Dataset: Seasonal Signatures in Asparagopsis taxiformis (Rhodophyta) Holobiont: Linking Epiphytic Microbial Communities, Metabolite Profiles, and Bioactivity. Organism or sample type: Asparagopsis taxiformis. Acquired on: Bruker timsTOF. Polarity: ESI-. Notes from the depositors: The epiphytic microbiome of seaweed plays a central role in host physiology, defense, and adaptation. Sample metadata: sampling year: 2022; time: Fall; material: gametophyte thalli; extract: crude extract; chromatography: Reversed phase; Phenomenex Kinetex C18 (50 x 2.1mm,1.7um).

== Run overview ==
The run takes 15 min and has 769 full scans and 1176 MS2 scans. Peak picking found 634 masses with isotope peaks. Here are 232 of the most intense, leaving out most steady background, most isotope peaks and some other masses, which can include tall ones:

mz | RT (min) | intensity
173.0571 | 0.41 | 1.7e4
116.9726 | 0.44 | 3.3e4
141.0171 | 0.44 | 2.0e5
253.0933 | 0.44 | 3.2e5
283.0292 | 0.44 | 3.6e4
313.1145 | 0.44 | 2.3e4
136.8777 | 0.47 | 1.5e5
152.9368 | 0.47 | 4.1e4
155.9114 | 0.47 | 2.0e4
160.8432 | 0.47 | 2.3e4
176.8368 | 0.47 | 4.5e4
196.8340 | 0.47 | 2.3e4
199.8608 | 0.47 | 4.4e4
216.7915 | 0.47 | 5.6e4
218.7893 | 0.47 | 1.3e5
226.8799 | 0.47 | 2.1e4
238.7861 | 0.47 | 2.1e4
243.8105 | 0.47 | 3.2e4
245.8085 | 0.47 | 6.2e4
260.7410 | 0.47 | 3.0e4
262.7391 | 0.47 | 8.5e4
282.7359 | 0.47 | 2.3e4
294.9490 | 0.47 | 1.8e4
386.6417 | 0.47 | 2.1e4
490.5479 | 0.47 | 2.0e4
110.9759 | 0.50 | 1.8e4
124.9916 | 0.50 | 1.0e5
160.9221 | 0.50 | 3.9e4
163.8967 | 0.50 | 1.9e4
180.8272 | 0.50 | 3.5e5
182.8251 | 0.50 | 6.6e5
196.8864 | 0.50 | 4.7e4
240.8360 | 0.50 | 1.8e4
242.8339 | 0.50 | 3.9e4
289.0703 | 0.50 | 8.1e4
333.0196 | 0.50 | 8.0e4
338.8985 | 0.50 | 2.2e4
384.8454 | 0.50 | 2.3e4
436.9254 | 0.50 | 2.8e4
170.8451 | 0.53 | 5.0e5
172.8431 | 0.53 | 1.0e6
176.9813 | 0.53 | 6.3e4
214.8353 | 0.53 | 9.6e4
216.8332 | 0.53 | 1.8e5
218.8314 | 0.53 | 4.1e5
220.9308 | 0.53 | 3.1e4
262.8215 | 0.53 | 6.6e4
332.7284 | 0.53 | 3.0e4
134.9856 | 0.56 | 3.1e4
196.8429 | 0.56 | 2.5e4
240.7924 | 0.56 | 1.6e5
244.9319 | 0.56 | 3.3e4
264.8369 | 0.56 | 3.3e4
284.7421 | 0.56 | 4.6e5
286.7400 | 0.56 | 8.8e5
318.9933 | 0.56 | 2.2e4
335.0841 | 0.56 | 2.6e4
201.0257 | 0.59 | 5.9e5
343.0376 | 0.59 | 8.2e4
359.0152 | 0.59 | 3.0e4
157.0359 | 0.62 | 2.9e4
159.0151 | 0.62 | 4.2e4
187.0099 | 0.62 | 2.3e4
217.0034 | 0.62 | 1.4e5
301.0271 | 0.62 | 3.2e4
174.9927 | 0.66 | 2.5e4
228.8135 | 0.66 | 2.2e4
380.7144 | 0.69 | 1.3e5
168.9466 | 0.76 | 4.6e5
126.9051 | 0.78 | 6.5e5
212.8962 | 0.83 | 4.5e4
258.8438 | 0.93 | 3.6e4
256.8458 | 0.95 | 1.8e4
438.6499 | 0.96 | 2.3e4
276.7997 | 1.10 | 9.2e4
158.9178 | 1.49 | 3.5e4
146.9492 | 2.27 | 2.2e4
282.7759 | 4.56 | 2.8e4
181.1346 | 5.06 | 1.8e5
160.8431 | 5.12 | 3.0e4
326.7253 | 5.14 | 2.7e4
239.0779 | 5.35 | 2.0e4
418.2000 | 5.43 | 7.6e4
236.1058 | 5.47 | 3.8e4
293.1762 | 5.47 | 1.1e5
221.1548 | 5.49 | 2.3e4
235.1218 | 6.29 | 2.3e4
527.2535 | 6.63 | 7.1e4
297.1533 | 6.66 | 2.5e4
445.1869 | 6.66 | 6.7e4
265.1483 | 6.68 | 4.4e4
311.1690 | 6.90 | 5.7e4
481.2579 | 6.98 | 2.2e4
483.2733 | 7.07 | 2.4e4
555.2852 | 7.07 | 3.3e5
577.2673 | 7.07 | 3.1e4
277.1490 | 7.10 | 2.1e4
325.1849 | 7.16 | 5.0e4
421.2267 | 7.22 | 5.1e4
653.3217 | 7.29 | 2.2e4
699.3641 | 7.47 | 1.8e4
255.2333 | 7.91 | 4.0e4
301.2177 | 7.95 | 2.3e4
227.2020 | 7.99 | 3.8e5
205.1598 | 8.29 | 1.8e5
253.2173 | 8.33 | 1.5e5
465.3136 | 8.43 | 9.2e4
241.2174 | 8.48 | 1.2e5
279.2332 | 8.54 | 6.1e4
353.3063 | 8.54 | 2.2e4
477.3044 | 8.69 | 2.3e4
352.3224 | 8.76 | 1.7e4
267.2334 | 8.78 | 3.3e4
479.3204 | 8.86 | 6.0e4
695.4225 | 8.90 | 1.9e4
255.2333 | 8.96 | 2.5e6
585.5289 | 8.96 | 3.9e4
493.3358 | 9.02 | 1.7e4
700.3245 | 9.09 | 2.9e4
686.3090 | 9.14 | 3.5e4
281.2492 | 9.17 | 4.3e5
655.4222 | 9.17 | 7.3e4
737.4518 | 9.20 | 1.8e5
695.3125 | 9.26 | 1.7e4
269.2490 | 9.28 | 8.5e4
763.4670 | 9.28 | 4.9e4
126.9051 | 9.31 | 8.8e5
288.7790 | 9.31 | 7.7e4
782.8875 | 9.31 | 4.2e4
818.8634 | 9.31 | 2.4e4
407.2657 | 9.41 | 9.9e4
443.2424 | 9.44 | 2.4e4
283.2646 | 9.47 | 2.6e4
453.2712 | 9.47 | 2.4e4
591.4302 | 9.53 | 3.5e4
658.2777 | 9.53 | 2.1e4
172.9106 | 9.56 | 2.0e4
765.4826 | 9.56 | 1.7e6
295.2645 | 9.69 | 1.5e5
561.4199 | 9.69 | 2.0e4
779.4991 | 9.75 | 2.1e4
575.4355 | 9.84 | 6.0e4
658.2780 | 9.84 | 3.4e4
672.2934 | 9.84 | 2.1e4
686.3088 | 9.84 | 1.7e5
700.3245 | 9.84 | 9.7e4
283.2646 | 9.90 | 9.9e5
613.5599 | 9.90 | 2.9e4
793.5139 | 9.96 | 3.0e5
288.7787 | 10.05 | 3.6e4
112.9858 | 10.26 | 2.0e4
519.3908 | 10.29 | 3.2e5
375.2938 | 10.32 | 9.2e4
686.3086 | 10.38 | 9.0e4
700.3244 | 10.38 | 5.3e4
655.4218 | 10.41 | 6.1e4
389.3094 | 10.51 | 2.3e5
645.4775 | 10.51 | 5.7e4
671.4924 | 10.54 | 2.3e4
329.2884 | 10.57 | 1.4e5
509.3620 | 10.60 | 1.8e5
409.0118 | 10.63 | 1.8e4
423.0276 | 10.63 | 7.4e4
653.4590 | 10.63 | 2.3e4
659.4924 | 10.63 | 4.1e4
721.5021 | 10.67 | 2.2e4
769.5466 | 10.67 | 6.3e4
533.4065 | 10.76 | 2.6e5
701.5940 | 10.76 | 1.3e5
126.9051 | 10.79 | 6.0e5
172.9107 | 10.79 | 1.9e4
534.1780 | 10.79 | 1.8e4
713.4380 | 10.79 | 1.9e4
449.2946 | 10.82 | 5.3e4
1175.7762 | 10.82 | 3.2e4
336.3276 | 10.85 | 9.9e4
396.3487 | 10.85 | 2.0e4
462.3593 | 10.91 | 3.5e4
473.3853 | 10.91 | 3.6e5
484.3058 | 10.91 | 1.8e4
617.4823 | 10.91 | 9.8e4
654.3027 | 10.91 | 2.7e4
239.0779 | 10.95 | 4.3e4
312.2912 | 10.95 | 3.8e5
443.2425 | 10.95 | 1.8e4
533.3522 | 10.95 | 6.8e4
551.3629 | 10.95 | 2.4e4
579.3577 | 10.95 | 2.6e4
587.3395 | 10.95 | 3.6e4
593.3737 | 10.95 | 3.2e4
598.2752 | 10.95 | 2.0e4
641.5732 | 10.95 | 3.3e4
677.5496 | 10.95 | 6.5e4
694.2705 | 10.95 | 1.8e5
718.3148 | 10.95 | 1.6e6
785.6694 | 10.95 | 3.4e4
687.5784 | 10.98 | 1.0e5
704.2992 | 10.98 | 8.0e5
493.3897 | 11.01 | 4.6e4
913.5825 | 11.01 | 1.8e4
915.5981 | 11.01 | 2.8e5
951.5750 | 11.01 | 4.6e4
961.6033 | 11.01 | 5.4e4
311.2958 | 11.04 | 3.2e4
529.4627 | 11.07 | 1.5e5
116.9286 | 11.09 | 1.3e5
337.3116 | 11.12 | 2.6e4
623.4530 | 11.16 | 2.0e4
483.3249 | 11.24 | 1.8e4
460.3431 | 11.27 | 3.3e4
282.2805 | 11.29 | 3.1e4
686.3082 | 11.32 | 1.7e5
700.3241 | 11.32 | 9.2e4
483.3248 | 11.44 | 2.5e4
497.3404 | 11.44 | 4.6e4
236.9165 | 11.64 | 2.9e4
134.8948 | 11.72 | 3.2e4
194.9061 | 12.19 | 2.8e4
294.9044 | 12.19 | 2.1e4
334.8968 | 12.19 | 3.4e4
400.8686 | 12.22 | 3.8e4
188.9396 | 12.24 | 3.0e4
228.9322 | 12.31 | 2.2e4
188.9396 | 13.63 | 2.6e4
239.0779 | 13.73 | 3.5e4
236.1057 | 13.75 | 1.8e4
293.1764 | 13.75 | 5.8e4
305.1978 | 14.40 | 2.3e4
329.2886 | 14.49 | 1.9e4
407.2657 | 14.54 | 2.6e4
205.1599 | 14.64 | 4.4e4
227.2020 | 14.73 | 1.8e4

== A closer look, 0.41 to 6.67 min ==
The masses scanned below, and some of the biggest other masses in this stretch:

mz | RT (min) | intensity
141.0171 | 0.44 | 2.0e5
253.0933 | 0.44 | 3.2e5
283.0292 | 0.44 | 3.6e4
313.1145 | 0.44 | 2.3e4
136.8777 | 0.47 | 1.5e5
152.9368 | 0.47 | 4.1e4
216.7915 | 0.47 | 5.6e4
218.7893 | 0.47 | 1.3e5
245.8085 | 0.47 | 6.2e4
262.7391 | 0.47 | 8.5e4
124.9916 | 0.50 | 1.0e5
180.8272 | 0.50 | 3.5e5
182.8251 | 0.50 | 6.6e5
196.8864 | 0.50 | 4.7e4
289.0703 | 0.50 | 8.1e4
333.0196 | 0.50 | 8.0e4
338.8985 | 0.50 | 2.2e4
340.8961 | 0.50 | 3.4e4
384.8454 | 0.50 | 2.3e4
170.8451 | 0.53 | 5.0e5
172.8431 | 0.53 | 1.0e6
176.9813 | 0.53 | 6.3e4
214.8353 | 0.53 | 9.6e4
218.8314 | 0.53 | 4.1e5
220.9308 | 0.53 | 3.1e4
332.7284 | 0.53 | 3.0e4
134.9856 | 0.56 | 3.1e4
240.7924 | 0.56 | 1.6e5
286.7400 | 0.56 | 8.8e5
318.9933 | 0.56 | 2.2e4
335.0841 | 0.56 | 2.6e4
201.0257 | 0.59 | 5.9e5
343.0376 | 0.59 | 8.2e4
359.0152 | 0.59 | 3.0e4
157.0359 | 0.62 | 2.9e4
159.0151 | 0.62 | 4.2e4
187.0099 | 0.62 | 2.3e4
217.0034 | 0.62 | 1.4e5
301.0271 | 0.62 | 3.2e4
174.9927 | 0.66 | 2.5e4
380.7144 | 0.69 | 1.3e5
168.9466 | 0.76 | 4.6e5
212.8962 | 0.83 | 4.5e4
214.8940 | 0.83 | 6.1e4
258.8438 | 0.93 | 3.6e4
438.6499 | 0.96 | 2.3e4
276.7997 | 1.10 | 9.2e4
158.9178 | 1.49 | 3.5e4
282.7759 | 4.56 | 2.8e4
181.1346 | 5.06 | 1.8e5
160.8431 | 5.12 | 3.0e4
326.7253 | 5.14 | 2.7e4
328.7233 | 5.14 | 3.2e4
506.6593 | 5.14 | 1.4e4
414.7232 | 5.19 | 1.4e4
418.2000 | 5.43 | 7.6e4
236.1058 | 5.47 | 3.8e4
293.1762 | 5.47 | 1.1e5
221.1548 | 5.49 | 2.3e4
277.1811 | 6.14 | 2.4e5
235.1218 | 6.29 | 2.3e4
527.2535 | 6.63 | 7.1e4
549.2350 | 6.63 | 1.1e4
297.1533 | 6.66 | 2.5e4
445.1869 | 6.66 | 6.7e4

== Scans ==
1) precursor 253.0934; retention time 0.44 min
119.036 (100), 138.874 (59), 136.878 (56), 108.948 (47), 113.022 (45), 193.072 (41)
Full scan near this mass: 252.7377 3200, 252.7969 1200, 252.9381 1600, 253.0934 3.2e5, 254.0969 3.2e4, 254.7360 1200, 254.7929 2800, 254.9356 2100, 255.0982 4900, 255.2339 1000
The ion is C9H17O8-.

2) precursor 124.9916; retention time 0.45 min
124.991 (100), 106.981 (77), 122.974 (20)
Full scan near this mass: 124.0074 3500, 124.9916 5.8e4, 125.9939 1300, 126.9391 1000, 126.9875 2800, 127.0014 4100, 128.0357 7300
Ion C2H5O4S-, likely [M-H]- of C2H6O4S; structure open.
Assigned peaks:
  106.981: C2H3O3S- (H2O lost)
  124.991: C2H5O4S- (precursor)
Candidates for C2H6O4S [M-H]-, with the chance of each:
  50% Isethionic acid, O=S(=O)(O)CCO
  5% 1-hydroxyethane-1-sulfonic acid, CC(O)S(=O)(=O)O
  45% other

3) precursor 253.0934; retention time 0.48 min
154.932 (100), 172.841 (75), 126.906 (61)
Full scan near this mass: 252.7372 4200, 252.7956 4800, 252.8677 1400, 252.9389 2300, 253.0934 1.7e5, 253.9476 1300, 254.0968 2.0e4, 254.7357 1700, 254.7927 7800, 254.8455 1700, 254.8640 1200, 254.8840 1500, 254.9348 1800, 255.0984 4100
Best ion formula, uncertain: C9H17O8-. Much of the strong signal is not assigned to this ion.

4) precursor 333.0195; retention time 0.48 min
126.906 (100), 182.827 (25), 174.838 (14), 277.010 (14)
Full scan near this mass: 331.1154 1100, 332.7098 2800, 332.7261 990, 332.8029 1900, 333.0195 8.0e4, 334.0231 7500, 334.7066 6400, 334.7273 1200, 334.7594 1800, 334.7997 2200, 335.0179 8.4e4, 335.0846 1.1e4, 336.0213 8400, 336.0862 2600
Likely inorganic or metal-containing ion.

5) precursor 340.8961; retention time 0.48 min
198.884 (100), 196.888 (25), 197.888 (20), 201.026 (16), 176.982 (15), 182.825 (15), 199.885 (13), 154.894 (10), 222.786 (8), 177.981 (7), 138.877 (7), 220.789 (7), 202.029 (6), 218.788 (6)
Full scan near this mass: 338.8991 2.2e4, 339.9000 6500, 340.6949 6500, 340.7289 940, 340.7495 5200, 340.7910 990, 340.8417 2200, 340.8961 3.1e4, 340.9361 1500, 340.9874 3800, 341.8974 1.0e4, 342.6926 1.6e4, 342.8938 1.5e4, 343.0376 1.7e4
Likely inorganic or metal-containing ion.

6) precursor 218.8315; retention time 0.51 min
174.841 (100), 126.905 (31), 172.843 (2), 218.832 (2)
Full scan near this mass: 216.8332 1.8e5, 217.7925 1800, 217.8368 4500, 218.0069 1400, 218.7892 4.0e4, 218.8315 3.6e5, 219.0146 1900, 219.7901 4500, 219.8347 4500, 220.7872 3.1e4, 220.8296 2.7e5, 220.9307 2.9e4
Likely inorganic or metal-containing ion.

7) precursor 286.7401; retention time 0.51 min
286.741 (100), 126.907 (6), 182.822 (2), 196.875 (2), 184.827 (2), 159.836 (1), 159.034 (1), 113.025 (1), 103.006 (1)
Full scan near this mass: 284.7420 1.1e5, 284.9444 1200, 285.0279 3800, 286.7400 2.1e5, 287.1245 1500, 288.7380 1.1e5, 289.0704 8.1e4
Likely inorganic or metal-containing ion. This scan alone may not settle the call.

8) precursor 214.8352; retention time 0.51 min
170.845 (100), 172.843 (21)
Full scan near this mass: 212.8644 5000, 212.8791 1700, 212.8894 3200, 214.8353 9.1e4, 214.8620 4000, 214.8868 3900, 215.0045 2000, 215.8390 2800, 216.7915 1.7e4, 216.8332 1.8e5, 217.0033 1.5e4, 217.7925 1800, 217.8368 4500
Likely Dibromoacetic acid, O=C(O)C(Br)Br (C2H2Br2O2, [M-H]-). Likely class: Carboxylic acids and derivatives.
Assigned peaks:
  170.845: CHBr2- (CO2 lost)
Candidates for C2H2Br2O2 [M-H]-, with the chance of each:
  81% Dibromoacetic acid, O=C(O)C(Br)Br
  19% other

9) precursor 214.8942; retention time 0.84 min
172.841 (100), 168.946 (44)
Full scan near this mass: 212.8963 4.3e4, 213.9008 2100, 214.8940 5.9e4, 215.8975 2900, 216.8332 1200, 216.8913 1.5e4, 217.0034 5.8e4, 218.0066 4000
Likely inorganic or metal-containing ion. This scan alone may not settle the call.

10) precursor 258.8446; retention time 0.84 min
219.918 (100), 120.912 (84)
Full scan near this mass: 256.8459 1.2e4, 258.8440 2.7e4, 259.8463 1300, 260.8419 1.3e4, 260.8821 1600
Likely inorganic or metal-containing ion. This scan alone may not settle the call.

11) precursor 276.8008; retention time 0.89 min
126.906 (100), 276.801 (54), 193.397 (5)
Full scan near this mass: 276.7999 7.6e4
Likely inorganic or metal-containing ion. This scan alone may not settle the call.

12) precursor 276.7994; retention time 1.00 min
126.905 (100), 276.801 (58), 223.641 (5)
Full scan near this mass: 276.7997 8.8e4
Likely inorganic or metal-containing ion. This scan alone may not settle the call.

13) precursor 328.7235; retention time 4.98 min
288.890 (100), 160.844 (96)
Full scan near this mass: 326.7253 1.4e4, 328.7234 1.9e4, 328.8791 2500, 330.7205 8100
Likely inorganic or metal-containing ion. This scan alone may not settle the call.

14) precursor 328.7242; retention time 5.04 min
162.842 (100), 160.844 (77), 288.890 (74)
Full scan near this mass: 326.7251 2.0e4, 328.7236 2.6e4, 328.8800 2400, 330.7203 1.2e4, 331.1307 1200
Likely inorganic or metal-containing ion. This scan alone may not settle the call.

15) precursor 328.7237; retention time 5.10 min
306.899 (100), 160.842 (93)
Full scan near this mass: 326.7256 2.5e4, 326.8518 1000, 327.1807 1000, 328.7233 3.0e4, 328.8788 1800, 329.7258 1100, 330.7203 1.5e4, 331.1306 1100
Likely inorganic or metal-containing ion. This scan alone may not settle the call.

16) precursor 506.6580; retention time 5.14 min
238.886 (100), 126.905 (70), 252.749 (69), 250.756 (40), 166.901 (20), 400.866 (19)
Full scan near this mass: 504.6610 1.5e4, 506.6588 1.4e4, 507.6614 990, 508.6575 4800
Likely inorganic or metal-containing ion.

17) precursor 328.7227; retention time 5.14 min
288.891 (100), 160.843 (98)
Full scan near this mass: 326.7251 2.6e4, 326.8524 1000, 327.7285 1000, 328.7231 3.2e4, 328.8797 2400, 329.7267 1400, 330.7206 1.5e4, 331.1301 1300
Likely inorganic or metal-containing ion. This scan alone may not settle the call.

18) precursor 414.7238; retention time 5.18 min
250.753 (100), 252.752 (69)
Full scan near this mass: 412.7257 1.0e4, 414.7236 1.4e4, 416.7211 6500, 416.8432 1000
Likely inorganic or metal-containing ion.

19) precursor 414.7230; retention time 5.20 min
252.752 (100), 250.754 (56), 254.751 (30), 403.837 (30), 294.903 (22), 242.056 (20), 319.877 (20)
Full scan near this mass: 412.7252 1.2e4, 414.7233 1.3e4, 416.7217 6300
Likely inorganic or metal-containing ion.

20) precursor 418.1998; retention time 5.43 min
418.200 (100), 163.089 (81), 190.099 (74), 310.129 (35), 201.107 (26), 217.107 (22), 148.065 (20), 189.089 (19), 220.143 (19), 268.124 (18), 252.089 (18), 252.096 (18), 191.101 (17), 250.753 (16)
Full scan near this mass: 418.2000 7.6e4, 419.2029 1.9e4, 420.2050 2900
Best ion formula, uncertain: C22H24N7O2-. This scan alone may not settle the call.

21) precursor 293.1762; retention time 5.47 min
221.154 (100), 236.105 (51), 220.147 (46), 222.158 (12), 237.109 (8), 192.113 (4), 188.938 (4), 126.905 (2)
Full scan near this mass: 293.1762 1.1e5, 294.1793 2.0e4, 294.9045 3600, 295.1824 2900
[M-H]- of C17H26O4; a weak lead is CC(C)(C)C1=CC(O)(CCC(=O)O)C=C(C(C)(C)C)C1=O or something close to it.
Assigned peaks:
  220.147: C14H20O2-•
  221.154: C14H21O2- (C3H4O2 lost)
  236.105: C13H16O4-•
Candidates for C17H26O4 [M-H]-, with the chance of each:
  44% CC(C)(C)C1=CC(O)(CCC(=O)O)C=C(C(C)(C)C)C1=O
  10% 2-(3,5-ditert-butyl-4-hydroxyphenoxy)propanoic acid, CC(Oc1cc(C(C)(C)C)c(O)c(C(C)(C)C)c1)C(=O)O
  46% other

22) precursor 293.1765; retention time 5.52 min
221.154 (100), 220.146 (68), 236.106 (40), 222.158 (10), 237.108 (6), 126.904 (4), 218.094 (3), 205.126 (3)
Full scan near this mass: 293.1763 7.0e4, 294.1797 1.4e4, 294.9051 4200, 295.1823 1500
The ion is C17H25O4-.
Assigned peaks:
  220.146: C14H20O2-•
  221.154: C14H21O2- (C3H4O2 lost)
  236.106: C13H16O4-•

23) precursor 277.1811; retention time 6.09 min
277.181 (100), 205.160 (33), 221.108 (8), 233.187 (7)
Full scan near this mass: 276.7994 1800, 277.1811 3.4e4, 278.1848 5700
Ion C17H25O3-, likely [M-H]- of C17H26O3; structure open.
Assigned peaks:
  205.160: C14H21O- (C3H4O2 lost)
  277.181: C17H25O3- (precursor)
Candidates for C17H26O3 [M-H]-, with the chance of each:
  9% 3-(3,4-dibutyl-2-hydroxyphenyl)propanoic acid, CCCCc1ccc(CCC(=O)O)c(O)c1CCCC
  6% 3-(3,5-dibutyl-4-hydroxyphenyl)propanoic acid, CCCCc1cc(CCC(=O)O)cc(CCCC)c1O
  6% 3-[4-hydroxy-3,5-bis(2-methylpropyl)phenyl]propanoic acid, CC(C)Cc1cc(CCC(=O)O)cc(CC(C)C)c1O
  79% other

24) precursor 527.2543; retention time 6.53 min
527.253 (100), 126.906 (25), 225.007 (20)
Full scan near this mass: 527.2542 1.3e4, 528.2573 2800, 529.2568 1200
The ion is C23H43O11S-. This scan alone may not settle the call.

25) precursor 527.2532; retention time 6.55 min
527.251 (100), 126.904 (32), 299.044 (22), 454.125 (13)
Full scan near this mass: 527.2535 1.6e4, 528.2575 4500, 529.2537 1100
Best ion formula, uncertain: C23H43O11S-.

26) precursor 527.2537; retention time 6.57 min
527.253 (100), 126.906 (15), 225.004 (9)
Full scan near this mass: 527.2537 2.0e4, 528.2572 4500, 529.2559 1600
The ion is C23H43O11S-. This scan alone may not settle the call.

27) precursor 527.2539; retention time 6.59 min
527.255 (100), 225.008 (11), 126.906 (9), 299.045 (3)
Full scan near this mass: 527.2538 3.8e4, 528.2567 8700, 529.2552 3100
[M-H]- of SQMG 14:0, C23H44O11S.
Assigned peaks:
  225.008: C6H9O7S-
  299.045: C9H15O9S-
  527.255: C23H43O11S- (precursor)

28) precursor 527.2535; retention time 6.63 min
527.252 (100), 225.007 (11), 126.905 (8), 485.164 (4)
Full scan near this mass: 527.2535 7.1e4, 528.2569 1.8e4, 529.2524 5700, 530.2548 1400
Tentatively the lipid SQMG 14:0 (C23H44O11S, [M-H]-).

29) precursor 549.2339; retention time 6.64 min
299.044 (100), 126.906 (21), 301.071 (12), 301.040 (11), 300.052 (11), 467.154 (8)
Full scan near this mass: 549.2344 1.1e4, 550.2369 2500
Elutes with scan 27, and the two masses fit one molecule, C23H44O11S, as [M-H]- there and [M+Na-2H]- here. Likely the lipid SQMG 14:0 (C23H44O11S, [M+Na-2H]-). Another ion of the same compound would help confirm this.
Assigned peaks:
  299.044: C9H15O9S-

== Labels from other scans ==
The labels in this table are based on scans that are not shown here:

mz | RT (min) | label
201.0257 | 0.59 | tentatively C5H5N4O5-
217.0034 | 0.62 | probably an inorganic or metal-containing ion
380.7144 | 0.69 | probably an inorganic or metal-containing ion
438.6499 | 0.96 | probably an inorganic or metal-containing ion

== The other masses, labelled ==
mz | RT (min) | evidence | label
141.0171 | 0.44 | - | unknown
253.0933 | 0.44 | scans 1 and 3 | probably C9H17O8-
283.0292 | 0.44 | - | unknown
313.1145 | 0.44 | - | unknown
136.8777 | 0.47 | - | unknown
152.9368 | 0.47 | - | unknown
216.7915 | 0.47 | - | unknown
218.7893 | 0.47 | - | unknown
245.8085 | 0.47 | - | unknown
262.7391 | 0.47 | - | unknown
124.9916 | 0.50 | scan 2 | probably C2H6O4S [M-H]-
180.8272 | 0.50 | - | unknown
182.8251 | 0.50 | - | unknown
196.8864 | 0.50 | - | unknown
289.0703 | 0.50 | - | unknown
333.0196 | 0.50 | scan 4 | probably an inorganic or metal-containing ion
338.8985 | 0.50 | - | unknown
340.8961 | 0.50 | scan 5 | probably an inorganic or metal-containing ion
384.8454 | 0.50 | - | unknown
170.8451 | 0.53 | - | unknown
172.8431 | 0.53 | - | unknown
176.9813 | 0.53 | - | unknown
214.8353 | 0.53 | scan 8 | likely Dibromoacetic acid, C2H2Br2O2 [M-H]-
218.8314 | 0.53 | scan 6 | probably an inorganic or metal-containing ion
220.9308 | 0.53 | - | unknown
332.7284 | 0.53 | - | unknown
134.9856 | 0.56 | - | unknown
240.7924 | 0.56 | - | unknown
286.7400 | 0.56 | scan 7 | probably an inorganic or metal-containing ion
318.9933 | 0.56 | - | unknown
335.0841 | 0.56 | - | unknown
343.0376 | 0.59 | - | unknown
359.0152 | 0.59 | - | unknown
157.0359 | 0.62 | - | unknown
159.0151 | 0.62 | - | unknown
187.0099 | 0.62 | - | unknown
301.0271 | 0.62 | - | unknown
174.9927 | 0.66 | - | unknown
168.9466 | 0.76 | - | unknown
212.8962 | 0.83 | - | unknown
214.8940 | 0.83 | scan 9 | probably an inorganic or metal-containing ion
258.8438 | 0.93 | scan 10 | probably an inorganic or metal-containing ion
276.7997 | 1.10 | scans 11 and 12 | probably an inorganic or metal-containing ion
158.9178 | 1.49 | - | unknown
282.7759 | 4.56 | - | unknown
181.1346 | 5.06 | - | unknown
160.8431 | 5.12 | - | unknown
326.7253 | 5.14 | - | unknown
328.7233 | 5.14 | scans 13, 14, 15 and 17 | probably an inorganic or metal-containing ion
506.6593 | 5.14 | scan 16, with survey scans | probably an isotope peak of 504.6613
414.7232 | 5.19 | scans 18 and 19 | probably an inorganic or metal-containing ion
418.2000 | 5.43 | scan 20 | tentatively C22H24N7O2-
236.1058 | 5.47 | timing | probably an in-source fragment of the molecule that gives 293.1762 (tentatively CC(C)(C)C1=CC(O)(CCC(=O)O)C=C(C(C)(C)C)C1=O or an isomer), usually a lab contaminant
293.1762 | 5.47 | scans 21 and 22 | tentatively CC(C)(C)C1=CC(O)(CCC(=O)O)C=C(C(C)(C)C)C1=O or an isomer, C17H26O4 [M-H]-, usually a lab contaminant
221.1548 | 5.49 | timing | probably an in-source fragment of the molecule that gives 293.1762 (tentatively CC(C)(C)C1=CC(O)(CCC(=O)O)C=C(C(C)(C)C)C1=O or an isomer), usually a lab contaminant
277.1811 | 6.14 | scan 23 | probably C17H26O3 [M-H]-
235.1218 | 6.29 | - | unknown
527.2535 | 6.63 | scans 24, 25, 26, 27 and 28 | SQMG 14:0, C23H44O11S [M-H]-
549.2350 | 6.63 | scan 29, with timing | probably [M+Na-2H]- of the molecule that gives 527.2535 (SQMG 14:0)
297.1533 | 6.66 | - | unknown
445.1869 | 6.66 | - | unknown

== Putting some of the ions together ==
- At 5.47 min, 3 masses probably come from one molecule, tentatively CC(C)(C)C1=CC(O)(CCC(=O)O)C=C(C(C)(C)C)C1=O or an isomer (C17H26O4), usually a lab contaminant: 293.1762 [M-H]-, 221.1548 fragment and 236.1058 fragment.
- At 6.63 min, 2 masses probably come from one molecule, SQMG 14:0 (C23H44O11S): 527.2535 [M-H]- and 549.2350 [M+Na-2H]-.